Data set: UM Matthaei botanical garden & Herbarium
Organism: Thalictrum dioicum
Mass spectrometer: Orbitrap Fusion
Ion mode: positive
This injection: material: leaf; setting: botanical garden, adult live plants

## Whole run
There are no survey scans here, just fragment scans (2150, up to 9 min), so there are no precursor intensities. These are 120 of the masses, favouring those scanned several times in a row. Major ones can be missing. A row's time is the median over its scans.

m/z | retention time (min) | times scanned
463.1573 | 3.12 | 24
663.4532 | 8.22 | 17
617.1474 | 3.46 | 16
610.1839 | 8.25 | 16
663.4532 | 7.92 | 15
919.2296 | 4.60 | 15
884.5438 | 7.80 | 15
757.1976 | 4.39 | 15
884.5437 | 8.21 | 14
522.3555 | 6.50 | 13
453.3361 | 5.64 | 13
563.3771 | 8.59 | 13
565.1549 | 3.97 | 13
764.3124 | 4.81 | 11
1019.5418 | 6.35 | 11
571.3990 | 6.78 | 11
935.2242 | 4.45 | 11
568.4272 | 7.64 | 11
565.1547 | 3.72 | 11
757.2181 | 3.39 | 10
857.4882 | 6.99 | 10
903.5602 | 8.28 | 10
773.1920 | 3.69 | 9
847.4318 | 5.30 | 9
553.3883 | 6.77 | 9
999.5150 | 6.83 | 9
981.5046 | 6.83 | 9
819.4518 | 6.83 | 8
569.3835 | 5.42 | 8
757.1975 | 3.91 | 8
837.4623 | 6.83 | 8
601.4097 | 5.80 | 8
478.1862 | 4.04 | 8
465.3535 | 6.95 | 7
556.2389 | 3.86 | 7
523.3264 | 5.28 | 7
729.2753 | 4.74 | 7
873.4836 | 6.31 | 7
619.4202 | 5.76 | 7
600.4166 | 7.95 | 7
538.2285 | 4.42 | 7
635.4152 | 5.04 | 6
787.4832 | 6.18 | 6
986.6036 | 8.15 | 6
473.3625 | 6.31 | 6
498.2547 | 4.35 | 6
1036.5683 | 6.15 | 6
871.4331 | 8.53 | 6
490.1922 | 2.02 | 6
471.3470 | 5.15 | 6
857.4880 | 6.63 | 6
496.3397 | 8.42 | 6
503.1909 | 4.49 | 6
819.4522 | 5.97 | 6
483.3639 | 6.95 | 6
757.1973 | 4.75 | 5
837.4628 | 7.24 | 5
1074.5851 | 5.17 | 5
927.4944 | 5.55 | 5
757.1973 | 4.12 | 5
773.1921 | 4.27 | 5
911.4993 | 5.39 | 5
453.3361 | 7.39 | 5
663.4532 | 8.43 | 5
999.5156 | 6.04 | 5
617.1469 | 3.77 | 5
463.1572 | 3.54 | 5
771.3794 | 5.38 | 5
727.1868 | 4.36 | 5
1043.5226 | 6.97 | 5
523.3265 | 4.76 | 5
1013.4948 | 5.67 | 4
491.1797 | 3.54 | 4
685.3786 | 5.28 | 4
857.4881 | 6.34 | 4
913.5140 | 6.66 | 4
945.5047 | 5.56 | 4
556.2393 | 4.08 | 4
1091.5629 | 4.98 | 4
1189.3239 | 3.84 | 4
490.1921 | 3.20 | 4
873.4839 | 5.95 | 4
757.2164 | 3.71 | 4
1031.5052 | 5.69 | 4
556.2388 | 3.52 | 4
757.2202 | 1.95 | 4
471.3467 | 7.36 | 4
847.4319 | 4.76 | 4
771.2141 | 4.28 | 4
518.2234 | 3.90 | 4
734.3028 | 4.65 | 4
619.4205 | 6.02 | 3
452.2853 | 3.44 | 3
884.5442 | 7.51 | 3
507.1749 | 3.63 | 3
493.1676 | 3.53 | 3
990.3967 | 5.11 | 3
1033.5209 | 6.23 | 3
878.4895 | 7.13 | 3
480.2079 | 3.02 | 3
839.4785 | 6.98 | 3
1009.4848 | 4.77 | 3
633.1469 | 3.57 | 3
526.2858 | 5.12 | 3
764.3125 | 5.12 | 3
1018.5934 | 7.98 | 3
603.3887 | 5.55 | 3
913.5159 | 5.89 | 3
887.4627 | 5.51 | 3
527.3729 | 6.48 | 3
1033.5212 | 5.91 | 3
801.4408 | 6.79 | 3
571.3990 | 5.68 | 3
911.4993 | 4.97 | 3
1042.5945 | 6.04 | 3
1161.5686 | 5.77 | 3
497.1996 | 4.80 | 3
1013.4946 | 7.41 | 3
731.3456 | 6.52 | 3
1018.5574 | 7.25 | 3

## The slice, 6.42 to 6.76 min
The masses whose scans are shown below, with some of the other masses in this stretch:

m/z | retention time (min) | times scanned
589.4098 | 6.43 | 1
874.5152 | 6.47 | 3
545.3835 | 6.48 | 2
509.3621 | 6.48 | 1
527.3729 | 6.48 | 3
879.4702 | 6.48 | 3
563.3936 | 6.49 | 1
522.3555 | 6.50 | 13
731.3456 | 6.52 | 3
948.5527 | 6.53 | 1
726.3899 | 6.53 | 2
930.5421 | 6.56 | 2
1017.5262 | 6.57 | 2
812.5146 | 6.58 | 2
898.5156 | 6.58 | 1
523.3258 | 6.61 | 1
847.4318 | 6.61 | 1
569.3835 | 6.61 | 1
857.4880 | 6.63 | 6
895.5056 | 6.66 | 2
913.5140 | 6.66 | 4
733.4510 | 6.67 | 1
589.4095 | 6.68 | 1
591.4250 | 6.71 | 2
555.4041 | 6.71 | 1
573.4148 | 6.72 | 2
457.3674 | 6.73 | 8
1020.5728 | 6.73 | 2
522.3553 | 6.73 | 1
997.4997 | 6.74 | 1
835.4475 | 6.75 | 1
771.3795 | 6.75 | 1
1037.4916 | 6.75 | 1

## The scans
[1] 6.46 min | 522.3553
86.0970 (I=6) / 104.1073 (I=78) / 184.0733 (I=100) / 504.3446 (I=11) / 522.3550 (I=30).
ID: [M+H]+ of LPC 18:1, C26H52NO7P (rule-based lipid annotation). Double-bond position and branching are not determined.
Fragment ions:
- 86.0970 = C5H12N+
- 104.1073 = C5H14NO+
- 184.0733 = C5H15NO4P+
- 504.3446 = C26H51NO6P+
- 522.3550 = C26H53NO7P+ precursor

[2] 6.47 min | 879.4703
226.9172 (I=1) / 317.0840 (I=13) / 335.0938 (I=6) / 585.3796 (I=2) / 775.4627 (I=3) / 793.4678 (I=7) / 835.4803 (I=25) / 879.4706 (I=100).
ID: Ion C44H72NaO16+, likely [M+Na]+ of C44H72O16; structure open. (p = 0.97).
Fragment ions:
- 317.0840 = C11H18NaO9+
- 335.0938 = C11H20NaO10+
- 585.3796 = C35H53O7+
- 835.4803 = C43H72NaO14+
- 879.4706 = C44H72NaO16+ precursor

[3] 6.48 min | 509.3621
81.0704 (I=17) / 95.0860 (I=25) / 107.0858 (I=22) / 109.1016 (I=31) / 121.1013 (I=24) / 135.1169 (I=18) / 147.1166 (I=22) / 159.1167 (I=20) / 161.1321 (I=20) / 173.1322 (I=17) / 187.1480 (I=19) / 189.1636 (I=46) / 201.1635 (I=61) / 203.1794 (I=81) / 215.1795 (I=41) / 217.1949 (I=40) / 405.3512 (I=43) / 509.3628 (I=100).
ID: Composition C33H49O4+; not identified further. (p = 0.90). Class: Prenol lipids.
Fragment ions:
- 81.0704 = C6H9+
- 95.0860 = C7H11+
- 107.0858 = C8H11+
- 109.1016 = C8H13+
- 189.1636 = C14H21+
- 203.1794 = C15H23+
- 215.1795 = C16H23+
- 217.1949 = C16H25+
- 405.3512 = C30H45+
- 509.3628 = C33H49O4+ precursor

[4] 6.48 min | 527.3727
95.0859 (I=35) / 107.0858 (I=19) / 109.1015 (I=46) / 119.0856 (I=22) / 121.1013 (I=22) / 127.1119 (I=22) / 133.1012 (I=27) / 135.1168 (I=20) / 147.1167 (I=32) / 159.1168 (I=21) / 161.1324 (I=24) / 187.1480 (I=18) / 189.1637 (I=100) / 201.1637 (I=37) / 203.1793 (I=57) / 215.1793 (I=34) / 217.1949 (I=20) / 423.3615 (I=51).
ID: Composition C33H51O5+; not identified further. (p = 0.98).
Fragment ions:
- 95.0859 = C7H11+
- 107.0858 = C8H11+
- 109.1015 = C8H13+
- 119.0856 = C9H11+
- 127.1119 = C8H15O+
- 189.1637 = C14H21+
- 203.1793 = C15H23+
- 215.1793 = C16H23+
- 217.1949 = C16H25+
- 423.3615 = C30H47O+

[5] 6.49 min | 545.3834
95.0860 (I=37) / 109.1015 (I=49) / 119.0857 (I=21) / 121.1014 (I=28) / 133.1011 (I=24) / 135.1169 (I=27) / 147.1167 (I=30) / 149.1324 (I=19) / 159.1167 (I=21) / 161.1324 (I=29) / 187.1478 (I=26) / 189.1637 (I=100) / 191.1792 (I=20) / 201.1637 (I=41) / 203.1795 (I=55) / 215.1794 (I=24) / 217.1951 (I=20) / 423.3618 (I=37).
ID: Composition C33H53O6+; not identified further. (p = 0.99).
Fragment ions:
- 95.0860 = C7H11+
- 109.1015 = C8H13+
- 119.0857 = C9H11+
- 149.1324 = C11H17+
- 189.1637 = C14H21+
- 191.1792 = C14H23+
- 203.1795 = C15H23+
- 215.1794 = C16H23+
- 217.1951 = C16H25+
- 423.3618 = C30H47O+

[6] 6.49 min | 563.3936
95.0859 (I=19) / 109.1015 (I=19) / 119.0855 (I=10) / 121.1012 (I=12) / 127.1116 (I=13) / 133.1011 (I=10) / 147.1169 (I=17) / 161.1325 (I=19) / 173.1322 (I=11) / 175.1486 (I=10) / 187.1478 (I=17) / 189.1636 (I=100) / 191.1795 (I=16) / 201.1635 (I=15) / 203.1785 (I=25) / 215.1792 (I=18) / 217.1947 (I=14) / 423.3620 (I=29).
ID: Ion C33H55O7+, likely [M+H]+ of C33H54O7; structure open. (p = 0.94). Class: Prenol lipids.
Fragment ions:
- 95.0859 = C7H11+
- 109.1015 = C8H13+
- 119.0855 = C9H11+
- 127.1116 = C8H15O+
- 189.1636 = C14H21+
- 191.1795 = C14H23+
- 215.1792 = C16H23+
- 217.1947 = C16H25+
- 423.3620 = C30H47O+

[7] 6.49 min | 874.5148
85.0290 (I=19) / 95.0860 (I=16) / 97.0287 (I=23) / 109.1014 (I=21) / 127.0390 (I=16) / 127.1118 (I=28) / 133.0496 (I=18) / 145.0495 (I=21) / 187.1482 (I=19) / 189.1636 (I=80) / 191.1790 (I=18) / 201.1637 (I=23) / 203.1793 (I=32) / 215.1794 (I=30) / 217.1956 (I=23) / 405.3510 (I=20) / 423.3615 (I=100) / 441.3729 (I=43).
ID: Appears at about the same time as scan 2, and the two masses fit one molecule, C44H72O16, as [M+Na]+ there and [M+NH4]+ here. The ion is then C44H76NO16+.
Fragment ions:
- 85.0290 = C4H5O2+
- 95.0860 = C7H11+
- 97.0287 = C5H5O2+
- 109.1014 = C8H13+
- 127.1118 = C8H15O+
- 133.0496 = C5H9O4+
- 189.1636 = C14H21+
- 191.1790 = C14H23+
- 203.1793 = C15H23+
- 215.1794 = C16H23+
- 217.1956 = C16H25+
- 405.3510 = C30H45+
- 423.3615 = C30H47O+
- 441.3729 = C30H49O2+

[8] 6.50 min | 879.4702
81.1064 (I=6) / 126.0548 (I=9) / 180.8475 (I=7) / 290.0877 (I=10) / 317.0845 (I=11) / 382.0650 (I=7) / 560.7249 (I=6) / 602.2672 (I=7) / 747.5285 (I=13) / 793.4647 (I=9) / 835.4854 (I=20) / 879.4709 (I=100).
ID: Composition C44H72NaO16+; not identified further. This scan alone may not settle the call.

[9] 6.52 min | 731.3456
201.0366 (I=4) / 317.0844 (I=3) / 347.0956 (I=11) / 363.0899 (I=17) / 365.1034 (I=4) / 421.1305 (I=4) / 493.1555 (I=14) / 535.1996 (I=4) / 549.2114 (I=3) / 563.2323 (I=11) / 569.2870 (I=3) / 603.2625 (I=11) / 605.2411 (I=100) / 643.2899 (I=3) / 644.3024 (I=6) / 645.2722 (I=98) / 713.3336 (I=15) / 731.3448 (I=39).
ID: Best ion formula, uncertain: C33H56NaO16+. (p = 0.69).
Fragment ions:
- 201.0366 = C6H10NaO6+
- 347.0956 = C12H20NaO10+
- 363.0899 = C12H20NaO11+
- 421.1305 = C15H26NaO12+
- 493.1555 = C20H29O14+
- 535.1996 = C21H36NaO14+
- 603.2625 = C26H44NaO14+
- 605.2411 = C25H42NaO15+
- 645.2722 = C28H46NaO15+
- 713.3336 = C33H54NaO15+
- 731.3448 = C33H56NaO16+ precursor

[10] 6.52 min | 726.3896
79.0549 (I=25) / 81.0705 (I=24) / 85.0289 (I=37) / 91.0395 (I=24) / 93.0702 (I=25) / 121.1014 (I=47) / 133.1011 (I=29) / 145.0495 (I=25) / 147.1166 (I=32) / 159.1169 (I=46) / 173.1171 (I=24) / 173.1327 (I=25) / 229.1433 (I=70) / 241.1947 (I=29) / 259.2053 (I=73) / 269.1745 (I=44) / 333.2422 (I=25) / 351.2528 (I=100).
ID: Best ion formula, uncertain: C33H60NO16+. (p = 0.56).
Fragment ions:
- 79.0549 = C6H7+
- 81.0705 = C6H9+
- 85.0289 = C4H5O2+
- 91.0395 = C3H7O3+
- 93.0702 = C7H9+
- 229.1433 = C12H21O4+
- 241.1947 = C18H25+
- 259.2053 = C18H27O+
- 269.1745 = C15H25O4+
- 333.2422 = C21H33O3+
- 351.2528 = C21H35O4+

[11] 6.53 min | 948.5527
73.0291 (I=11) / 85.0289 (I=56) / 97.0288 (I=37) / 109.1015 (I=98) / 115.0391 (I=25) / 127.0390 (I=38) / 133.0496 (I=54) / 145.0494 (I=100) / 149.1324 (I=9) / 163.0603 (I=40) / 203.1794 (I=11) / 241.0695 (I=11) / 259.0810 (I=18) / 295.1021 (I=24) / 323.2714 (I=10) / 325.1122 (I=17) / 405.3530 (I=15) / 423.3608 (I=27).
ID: Ion C47H82NO18+, likely [M+NH4]+ of C47H78O18; structure open. (p = 0.71).
Fragment ions:
- 73.0291 = C3H5O2+
- 85.0289 = C4H5O2+
- 97.0288 = C5H5O2+
- 109.1015 = C8H13+
- 115.0391 = C5H7O3+
- 133.0496 = C5H9O4+
- 149.1324 = C11H17+
- 163.0603 = C6H11O5+
- 203.1794 = C15H23+
- 259.0810 = C11H15O7+
- 295.1021 = C11H19O9+
- 325.1122 = C12H21O10+
- 405.3530 = C30H45+
- 423.3608 = C30H47O+

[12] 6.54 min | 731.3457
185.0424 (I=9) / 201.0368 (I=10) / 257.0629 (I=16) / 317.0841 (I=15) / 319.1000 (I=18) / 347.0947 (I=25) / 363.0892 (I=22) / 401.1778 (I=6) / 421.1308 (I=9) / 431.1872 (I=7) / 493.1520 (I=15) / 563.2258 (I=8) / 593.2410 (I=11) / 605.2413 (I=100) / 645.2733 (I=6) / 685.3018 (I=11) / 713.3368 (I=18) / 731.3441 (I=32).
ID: Best ion formula, uncertain: C33H56NaO16+. (p = 0.69).
Fragment ions:
- 185.0424 = C6H10NaO5+
- 201.0368 = C6H10NaO6+
- 257.0629 = C9H14NaO7+
- 317.0841 = C11H18NaO9+
- 319.1000 = C11H20NaO9+
- 347.0947 = C12H20NaO10+
- 363.0892 = C12H20NaO11+
- 401.1778 = C17H30NaO9+
- 421.1308 = C15H26NaO12+
- 431.1872 = C18H32NaO10+
- 493.1520 = C18H30NaO14+
- 593.2410 = C24H42NaO15+
- 605.2413 = C25H42NaO15+
- 685.3018 = C31H50NaO15+
- 713.3368 = C33H54NaO15+
- 731.3441 = C33H56NaO16+ precursor

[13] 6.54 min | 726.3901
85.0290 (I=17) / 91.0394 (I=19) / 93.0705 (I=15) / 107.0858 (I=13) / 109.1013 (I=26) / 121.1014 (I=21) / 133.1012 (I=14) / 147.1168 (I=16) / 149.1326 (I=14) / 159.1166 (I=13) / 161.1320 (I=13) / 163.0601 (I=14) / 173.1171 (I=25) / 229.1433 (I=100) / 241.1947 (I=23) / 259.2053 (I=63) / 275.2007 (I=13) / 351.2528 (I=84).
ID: Best ion formula, uncertain: C33H60NO16+. (p = 0.59).
Fragment ions:
- 85.0290 = C4H5O2+
- 91.0394 = C3H7O3+
- 93.0705 = C7H9+
- 107.0858 = C8H11+
- 109.1013 = C8H13+
- 149.1326 = C11H17+
- 163.0601 = C6H11O5+
- 229.1433 = C12H21O4+
- 241.1947 = C18H25+
- 259.2053 = C18H27O+
- 275.2007 = C18H27O2+
- 351.2528 = C21H35O4+

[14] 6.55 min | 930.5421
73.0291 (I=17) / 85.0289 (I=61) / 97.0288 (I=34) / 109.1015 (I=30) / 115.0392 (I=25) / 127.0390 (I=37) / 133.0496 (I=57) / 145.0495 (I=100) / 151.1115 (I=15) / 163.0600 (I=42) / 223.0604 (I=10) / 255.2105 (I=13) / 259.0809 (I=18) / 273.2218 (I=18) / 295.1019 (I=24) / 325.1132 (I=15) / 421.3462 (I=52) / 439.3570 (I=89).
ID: Tentatively CC1(C)CCC2(C(=O)O)CCC3(C)C(=CCC4C5(C)CCC(OC6OC(COC7OCC(O)C(O)C7O)C(O)C(O)C6OC6OC(CO)C(O)C(O)C6O)C(C)(C)C5CCC43C)C2C1 or a related isomer (C47H76O17, [M+NH4]+). (p = 0.52). Class: Prenol lipids.
Fragment ions:
- 73.0291 = C3H5O2+
- 85.0289 = C4H5O2+
- 97.0288 = C5H5O2+
- 109.1015 = C8H13+
- 115.0392 = C5H7O3+
- 133.0496 = C5H9O4+
- 151.1115 = C10H15O+
- 163.0600 = C6H11O5+
- 223.0604 = C11H11O5+
- 255.2105 = C19H27+
- 259.0809 = C11H15O7+
- 273.2218 = C19H29O+
- 295.1019 = C11H19O9+
- 325.1132 = C12H21O10+
- 421.3462 = C30H45O+
- 439.3570 = C30H47O2+

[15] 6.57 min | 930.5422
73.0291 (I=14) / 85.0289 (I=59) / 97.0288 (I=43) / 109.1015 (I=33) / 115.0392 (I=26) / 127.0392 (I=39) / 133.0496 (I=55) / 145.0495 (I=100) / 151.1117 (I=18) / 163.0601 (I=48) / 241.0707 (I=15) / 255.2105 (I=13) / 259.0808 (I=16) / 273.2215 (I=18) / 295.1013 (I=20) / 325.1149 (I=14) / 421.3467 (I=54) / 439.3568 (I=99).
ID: Tentatively CC1(C)CCC2(C(=O)O)CCC3(C)C(=CCC4C5(C)CCC(OC6OC(COC7OCC(O)C(O)C7O)C(O)C(O)C6OC6OC(CO)C(O)C(O)C6O)C(C)(C)C5CCC43C)C2C1 or a related isomer (C47H76O17, [M+NH4]+). (p = 0.52). Class: Prenol lipids.
Fragment ions:
- 73.0291 = C3H5O2+
- 85.0289 = C4H5O2+
- 97.0288 = C5H5O2+
- 109.1015 = C8H13+
- 115.0392 = C5H7O3+
- 133.0496 = C5H9O4+
- 151.1117 = C10H15O+
- 163.0601 = C6H11O5+
- 241.0707 = C11H13O6+
- 255.2105 = C19H27+
- 259.0808 = C11H15O7+
- 273.2215 = C19H29O+
- 295.1013 = C11H19O9+
- 325.1149 = C15H19NO7+•
- 421.3467 = C30H45O+
- 439.3568 = C30H47O2+

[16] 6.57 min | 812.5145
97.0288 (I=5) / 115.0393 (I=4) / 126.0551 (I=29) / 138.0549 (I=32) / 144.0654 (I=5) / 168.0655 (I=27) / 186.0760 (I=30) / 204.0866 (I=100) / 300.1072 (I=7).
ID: Composition C43H74NO13+; not identified further. (p = 0.94).
Fragment ions:
- 97.0288 = C5H5O2+
- 126.0551 = C6H8NO2+
- 138.0549 = C7H8NO2+
- 144.0654 = C6H10NO3+
- 168.0655 = C8H10NO3+
- 186.0760 = C8H12NO4+
- 204.0866 = C8H14NO5+
- 300.1072 = C13H18NO7+

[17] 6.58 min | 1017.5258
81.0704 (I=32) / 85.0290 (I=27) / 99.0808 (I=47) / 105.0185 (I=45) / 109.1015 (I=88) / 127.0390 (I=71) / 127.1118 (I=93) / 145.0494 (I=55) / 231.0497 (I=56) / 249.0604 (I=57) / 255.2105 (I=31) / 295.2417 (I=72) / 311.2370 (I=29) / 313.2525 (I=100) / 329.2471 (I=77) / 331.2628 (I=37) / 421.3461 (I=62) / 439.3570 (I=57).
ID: Composition C50H81O21+; not identified further. (p = 0.99).
Fragment ions:
- 81.0704 = C6H9+
- 85.0290 = C4H5O2+
- 99.0808 = C6H11O+
- 105.0185 = C3H5O4+
- 109.1015 = C8H13+
- 127.1118 = C8H15O+
- 231.0497 = C9H11O7+
- 249.0604 = C9H13O8+
- 255.2105 = C19H27+
- 295.2417 = C22H31+
- 311.2370 = C22H31O+
- 313.2525 = C22H33O+
- 329.2471 = C22H33O2+
- 331.2628 = C22H35O2+
- 421.3461 = C30H45O+
- 439.3570 = C30H47O2+

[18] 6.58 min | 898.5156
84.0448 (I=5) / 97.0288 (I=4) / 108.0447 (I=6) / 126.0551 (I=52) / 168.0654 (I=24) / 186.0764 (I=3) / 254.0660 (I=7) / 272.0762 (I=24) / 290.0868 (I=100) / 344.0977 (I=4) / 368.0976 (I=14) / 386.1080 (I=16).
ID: Composition C46H76NO16+; not identified further. (p = 0.97).
Fragment ions:
- 84.0448 = C4H6NO+
- 97.0288 = C5H5O2+
- 108.0447 = C6H6NO+
- 126.0551 = C6H8NO2+
- 168.0654 = C8H10NO3+
- 254.0660 = C11H12NO6+
- 272.0762 = C11H14NO7+
- 290.0868 = C11H16NO8+
- 368.0976 = C16H18NO9+
- 386.1080 = C16H20NO10+

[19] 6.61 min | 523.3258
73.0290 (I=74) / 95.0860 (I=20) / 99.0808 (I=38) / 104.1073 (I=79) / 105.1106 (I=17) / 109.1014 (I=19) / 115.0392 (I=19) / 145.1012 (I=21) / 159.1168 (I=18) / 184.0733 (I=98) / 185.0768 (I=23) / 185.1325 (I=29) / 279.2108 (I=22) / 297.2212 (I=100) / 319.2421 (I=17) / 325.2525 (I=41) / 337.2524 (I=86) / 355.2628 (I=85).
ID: By mass alone: 115.0392 C5H7O3+, 109.1014 C8H13+, 104.1073 C5H14NO+, 99.0808 C6H11O+, 95.0860 C7H11+, 73.0290 C3H5O2+. Possible markers: 104.1073 (choline).

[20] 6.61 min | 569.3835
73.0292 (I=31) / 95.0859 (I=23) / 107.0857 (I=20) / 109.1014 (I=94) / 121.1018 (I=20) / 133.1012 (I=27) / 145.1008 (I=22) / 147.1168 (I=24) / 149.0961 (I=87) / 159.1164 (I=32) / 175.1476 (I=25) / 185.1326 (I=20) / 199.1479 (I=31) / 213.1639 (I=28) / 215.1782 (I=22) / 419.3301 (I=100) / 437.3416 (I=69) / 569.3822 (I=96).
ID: Composition C35H53O6+; not identified further. (p = 1.00).
Fragment ions:
- 73.0292 = C3H5O2+
- 95.0859 = C7H11+
- 107.0857 = C8H11+
- 109.1014 = C8H13+
- 149.0961 = C10H13O+
- 185.1326 = C14H17+
- 199.1479 = C15H19+
- 213.1639 = C16H21+
- 419.3301 = C30H43O+
- 437.3416 = C30H45O2+
- 569.3822 = C35H53O6+ precursor

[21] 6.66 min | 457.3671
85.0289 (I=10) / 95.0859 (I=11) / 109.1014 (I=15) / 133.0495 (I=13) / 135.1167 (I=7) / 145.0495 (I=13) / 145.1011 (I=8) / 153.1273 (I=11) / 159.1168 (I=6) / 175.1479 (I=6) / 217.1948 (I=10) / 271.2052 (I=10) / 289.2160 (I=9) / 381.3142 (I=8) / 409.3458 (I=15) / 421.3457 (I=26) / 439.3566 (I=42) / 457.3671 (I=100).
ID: The ion is best explained as C30H49O3+.
Fragment ions:
- 85.0289 = C4H5O2+
- 95.0859 = C7H11+
- 109.1014 = C8H13+
- 153.1273 = C10H17O+
- 217.1948 = C16H25+
- 271.2052 = C19H27O+
- 289.2160 = C19H29O2+
- 381.3142 = C27H41O+
- 409.3458 = C29H45O+
- 421.3457 = C30H45O+
- 439.3566 = C30H47O2+
- 457.3671 = C30H49O3+ precursor

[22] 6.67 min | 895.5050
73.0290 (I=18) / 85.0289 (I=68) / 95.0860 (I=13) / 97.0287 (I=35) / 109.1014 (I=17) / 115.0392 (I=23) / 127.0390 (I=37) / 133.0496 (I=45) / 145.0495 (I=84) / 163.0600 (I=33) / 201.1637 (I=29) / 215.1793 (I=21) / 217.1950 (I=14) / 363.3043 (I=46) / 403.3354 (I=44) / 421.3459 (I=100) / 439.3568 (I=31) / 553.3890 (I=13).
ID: Composition C47H75O16+; not identified further. (p = 0.99). Class: Prenol lipids.
Fragment ions:
- 73.0290 = C3H5O2+
- 85.0289 = C4H5O2+
- 95.0860 = C7H11+
- 97.0287 = C5H5O2+
- 109.1014 = C8H13+
- 115.0392 = C5H7O3+
- 133.0496 = C5H9O4+
- 163.0600 = C6H11O5+
- 215.1793 = C16H23+
- 217.1950 = C16H25+
- 363.3043 = C27H39+
- 403.3354 = C30H43+
- 421.3459 = C30H45O+
- 439.3568 = C30H47O2+
- 553.3890 = C35H53O5+

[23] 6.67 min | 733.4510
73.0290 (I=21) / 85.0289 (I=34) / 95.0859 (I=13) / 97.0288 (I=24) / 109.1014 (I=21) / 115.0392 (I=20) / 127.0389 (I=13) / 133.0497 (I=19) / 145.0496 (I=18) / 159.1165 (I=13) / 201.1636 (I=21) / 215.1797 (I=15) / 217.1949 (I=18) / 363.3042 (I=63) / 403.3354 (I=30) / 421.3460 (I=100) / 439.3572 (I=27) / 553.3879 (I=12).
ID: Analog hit: Cauloside C | CC1(C)CCC2(C(=O)O)CCC3(C)C(=CCC4C5(C)CCC(OC6OCC(O)C(O)C6OC6OC(CO)C(O)C(O)C6O)C(C)(CO)C5CCC43C)C2C1 | [M+H]+ | delta -34.0055 | -H2O2. Formula C41H64O11, [M+H]+. The link is tentative.
Fragment ions:
- 73.0290 = C3H5O2+
- 85.0289 = C4H5O2+
- 95.0859 = C7H11+
- 97.0288 = C5H5O2+
- 109.1014 = C8H13+
- 115.0392 = C5H7O3+
- 133.0497 = C5H9O4+
- 215.1797 = C16H23+
- 363.3042 = C27H39+
- 403.3354 = C30H43+
- 421.3460 = C30H45O+

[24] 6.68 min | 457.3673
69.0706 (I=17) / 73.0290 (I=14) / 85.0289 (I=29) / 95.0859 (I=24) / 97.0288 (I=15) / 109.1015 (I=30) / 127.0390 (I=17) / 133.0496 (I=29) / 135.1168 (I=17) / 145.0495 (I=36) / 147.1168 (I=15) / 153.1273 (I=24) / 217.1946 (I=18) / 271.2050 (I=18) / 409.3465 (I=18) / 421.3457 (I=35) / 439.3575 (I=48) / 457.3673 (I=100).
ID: Mass differences fit H2O to 439.3575, 2 H2O to 421.3457. By mass alone: 153.1273 C10H17O+, 133.0496 C5H9O4+, 109.1015 C8H13+, 97.0288 C5H5O2+, 95.0859 C7H11+, 85.0289 C4H5O2+, 73.0290 C3H5O2+.

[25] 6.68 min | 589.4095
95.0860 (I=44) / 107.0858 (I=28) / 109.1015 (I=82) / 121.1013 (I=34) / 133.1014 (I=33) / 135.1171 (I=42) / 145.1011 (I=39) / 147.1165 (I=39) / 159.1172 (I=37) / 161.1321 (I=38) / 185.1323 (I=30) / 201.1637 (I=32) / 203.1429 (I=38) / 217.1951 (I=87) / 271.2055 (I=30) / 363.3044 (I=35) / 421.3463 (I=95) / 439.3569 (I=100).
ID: Composition C35H57O7+; not identified further. (p = 0.98).
Fragment ions:
- 95.0860 = C7H11+
- 107.0858 = C8H11+
- 109.1015 = C8H13+
- 185.1323 = C14H17+
- 203.1429 = C14H19O+
- 217.1951 = C16H25+
- 271.2055 = C19H27O+
- 363.3044 = C27H39+
- 421.3463 = C30H45O+
- 439.3569 = C30H47O2+

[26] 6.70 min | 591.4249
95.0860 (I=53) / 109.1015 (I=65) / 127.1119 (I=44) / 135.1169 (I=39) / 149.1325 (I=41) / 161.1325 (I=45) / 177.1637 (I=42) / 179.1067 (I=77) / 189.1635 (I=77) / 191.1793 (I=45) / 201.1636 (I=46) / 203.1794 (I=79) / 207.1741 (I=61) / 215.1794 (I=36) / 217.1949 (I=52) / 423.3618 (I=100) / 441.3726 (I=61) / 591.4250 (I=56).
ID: Ion C35H59O7+, likely [M+H]+ of C35H58O7; structure open. (p = 0.84).
Fragment ions:
- 95.0860 = C7H11+
- 109.1015 = C8H13+
- 127.1119 = C8H15O+
- 149.1325 = C11H17+
- 177.1637 = C13H21+
- 179.1067 = C11H15O2+
- 189.1635 = C14H21+
- 191.1793 = C14H23+
- 203.1794 = C15H23+
- 207.1741 = C14H23O+
- 215.1794 = C16H23+
- 217.1949 = C16H25+
- 423.3618 = C30H47O+
- 441.3726 = C30H49O2+
- 591.4250 = C35H59O7+ precursor

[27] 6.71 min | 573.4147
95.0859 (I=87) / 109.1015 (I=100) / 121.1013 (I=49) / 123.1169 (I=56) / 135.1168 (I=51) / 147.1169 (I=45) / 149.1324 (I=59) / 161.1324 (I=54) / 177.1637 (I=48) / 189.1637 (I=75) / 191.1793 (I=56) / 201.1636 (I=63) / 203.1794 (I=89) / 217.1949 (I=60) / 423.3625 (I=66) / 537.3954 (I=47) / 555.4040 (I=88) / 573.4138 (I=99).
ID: Appears at about the same time as scan 26, and together they fit one molecule, C35H58O7, as [M+H]+ there and [M+H-H2O]+ here. So this ion is probably C35H57O6+.
Fragment ions:
- 95.0859 = C7H11+
- 109.1015 = C8H13+
- 123.1169 = C9H15+
- 149.1324 = C11H17+
- 177.1637 = C13H21+
- 189.1637 = C14H21+
- 191.1793 = C14H23+
- 203.1794 = C15H23+
- 217.1949 = C16H25+
- 423.3625 = C30H47O+
- 537.3954 = C35H53O4+
- 555.4040 = C35H55O5+
- 573.4138 = C35H57O6+ precursor

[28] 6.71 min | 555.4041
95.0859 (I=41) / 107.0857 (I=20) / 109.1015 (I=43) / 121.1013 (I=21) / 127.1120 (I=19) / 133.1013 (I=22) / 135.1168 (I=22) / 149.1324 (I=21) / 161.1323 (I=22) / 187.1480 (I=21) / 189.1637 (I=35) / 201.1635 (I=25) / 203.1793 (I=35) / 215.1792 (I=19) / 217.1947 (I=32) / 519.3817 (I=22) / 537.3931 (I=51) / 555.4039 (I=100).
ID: Comes out with scan 26, and the two masses fit one molecule, C35H58O7, as [M+H]+ there and [M+H-2H2O]+ here. The ion is then C35H55O5+.
Fragment ions:
- 95.0859 = C7H11+
- 107.0857 = C8H11+
- 109.1015 = C8H13+
- 149.1324 = C11H17+
- 189.1637 = C14H21+
- 203.1793 = C15H23+
- 215.1792 = C16H23+
- 217.1947 = C16H25+
- 537.3931 = C35H53O4+
- 555.4039 = C35H55O5+ precursor

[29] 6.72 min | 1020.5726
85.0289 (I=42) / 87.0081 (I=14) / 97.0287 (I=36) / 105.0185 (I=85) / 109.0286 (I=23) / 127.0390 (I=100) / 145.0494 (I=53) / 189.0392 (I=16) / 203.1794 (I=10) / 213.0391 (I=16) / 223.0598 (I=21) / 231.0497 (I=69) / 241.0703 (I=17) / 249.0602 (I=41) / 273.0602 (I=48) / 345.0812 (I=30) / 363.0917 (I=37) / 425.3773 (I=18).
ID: Ion C50H86NO20+, likely [M+NH4]+ of C50H82O20; structure open. (p = 0.99).
Fragment ions:
- 85.0289 = C4H5O2+
- 87.0081 = C3H3O3+
- 97.0287 = C5H5O2+
- 105.0185 = C3H5O4+
- 109.0286 = C6H5O2+
- 189.0392 = C7H9O6+
- 203.1794 = C15H23+
- 213.0391 = C9H9O6+
- 223.0598 = C11H11O5+
- 231.0497 = C9H11O7+
- 241.0703 = C11H13O6+
- 249.0602 = C9H13O8+
- 273.0602 = C11H13O8+
- 345.0812 = C14H17O10+
- 363.0917 = C14H19O11+
- 425.3773 = C30H49O+

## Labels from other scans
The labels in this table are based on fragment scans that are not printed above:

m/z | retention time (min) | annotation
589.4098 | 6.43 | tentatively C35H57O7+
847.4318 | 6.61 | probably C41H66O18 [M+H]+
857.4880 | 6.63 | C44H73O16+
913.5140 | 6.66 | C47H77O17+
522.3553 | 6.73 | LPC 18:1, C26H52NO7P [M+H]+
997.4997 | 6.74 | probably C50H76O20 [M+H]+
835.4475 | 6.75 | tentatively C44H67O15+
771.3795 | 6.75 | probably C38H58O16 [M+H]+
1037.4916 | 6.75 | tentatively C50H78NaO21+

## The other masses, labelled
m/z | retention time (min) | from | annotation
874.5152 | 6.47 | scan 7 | probably C44H72O16 [M+NH4]+
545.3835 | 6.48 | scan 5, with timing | probably [M+H-H2O]+ of the molecule that gives 563.3936 (C33H54O7)
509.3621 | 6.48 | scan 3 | C33H49O4+
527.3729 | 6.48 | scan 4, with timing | probably [M+H-2H2O]+ of the molecule that gives 563.3936 (C33H54O7)
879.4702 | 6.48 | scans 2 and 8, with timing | probably [M+Na]+ of the molecule that gives 874.5152 (C44H72O16)
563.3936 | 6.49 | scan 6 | probably C33H54O7 [M+H]+
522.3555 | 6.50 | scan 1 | LPC 18:1, C26H52NO7P [M+H]+
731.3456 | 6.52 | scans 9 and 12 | tentatively C33H56NaO16+
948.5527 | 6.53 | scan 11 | probably C47H78O18 [M+NH4]+
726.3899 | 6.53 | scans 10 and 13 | tentatively C33H60NO16+
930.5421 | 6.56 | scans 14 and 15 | tentatively CC1(C)CCC2(C(=O)O)CCC3(C)C(=CCC4C5(C)CCC(OC6OC(COC7OCC(O)C(O)C7O)C(O)C(O)C6OC6OC(CO)C(O)C(O)C6O)C(C)(C)C5CCC43C)C2C1 or an isomer, C47H76O17 [M+NH4]+
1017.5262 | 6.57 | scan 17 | C50H81O21+
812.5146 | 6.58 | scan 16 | C43H74NO13+
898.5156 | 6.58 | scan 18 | C46H76NO16+
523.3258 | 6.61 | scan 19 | unknown
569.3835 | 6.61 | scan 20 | C35H53O6+
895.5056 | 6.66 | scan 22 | C47H75O16+
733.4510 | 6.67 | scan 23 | probably C41H64O11 [M+H]+
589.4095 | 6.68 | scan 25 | C35H57O7+
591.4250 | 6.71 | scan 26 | probably C35H58O7 [M+H]+
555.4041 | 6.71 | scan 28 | probably C35H54O5 [M+H]+
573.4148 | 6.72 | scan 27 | probably C35H56O6 [M+H]+
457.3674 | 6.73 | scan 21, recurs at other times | C30H49O3+ (perhaps background, or a peak's tail)
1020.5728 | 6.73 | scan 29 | probably C50H82O20 [M+NH4]+

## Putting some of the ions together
- At 6.47 min, 2 masses probably come from one molecule, C44H72O16: 874.5152 [M+NH4]+ and 879.4702 [M+Na]+.
- At 6.49 min, 3 masses probably come from one molecule, C33H54O7: 563.3936 [M+H]+, 545.3835 [M+H-H2O]+ and 527.3729 [M+H-2H2O]+.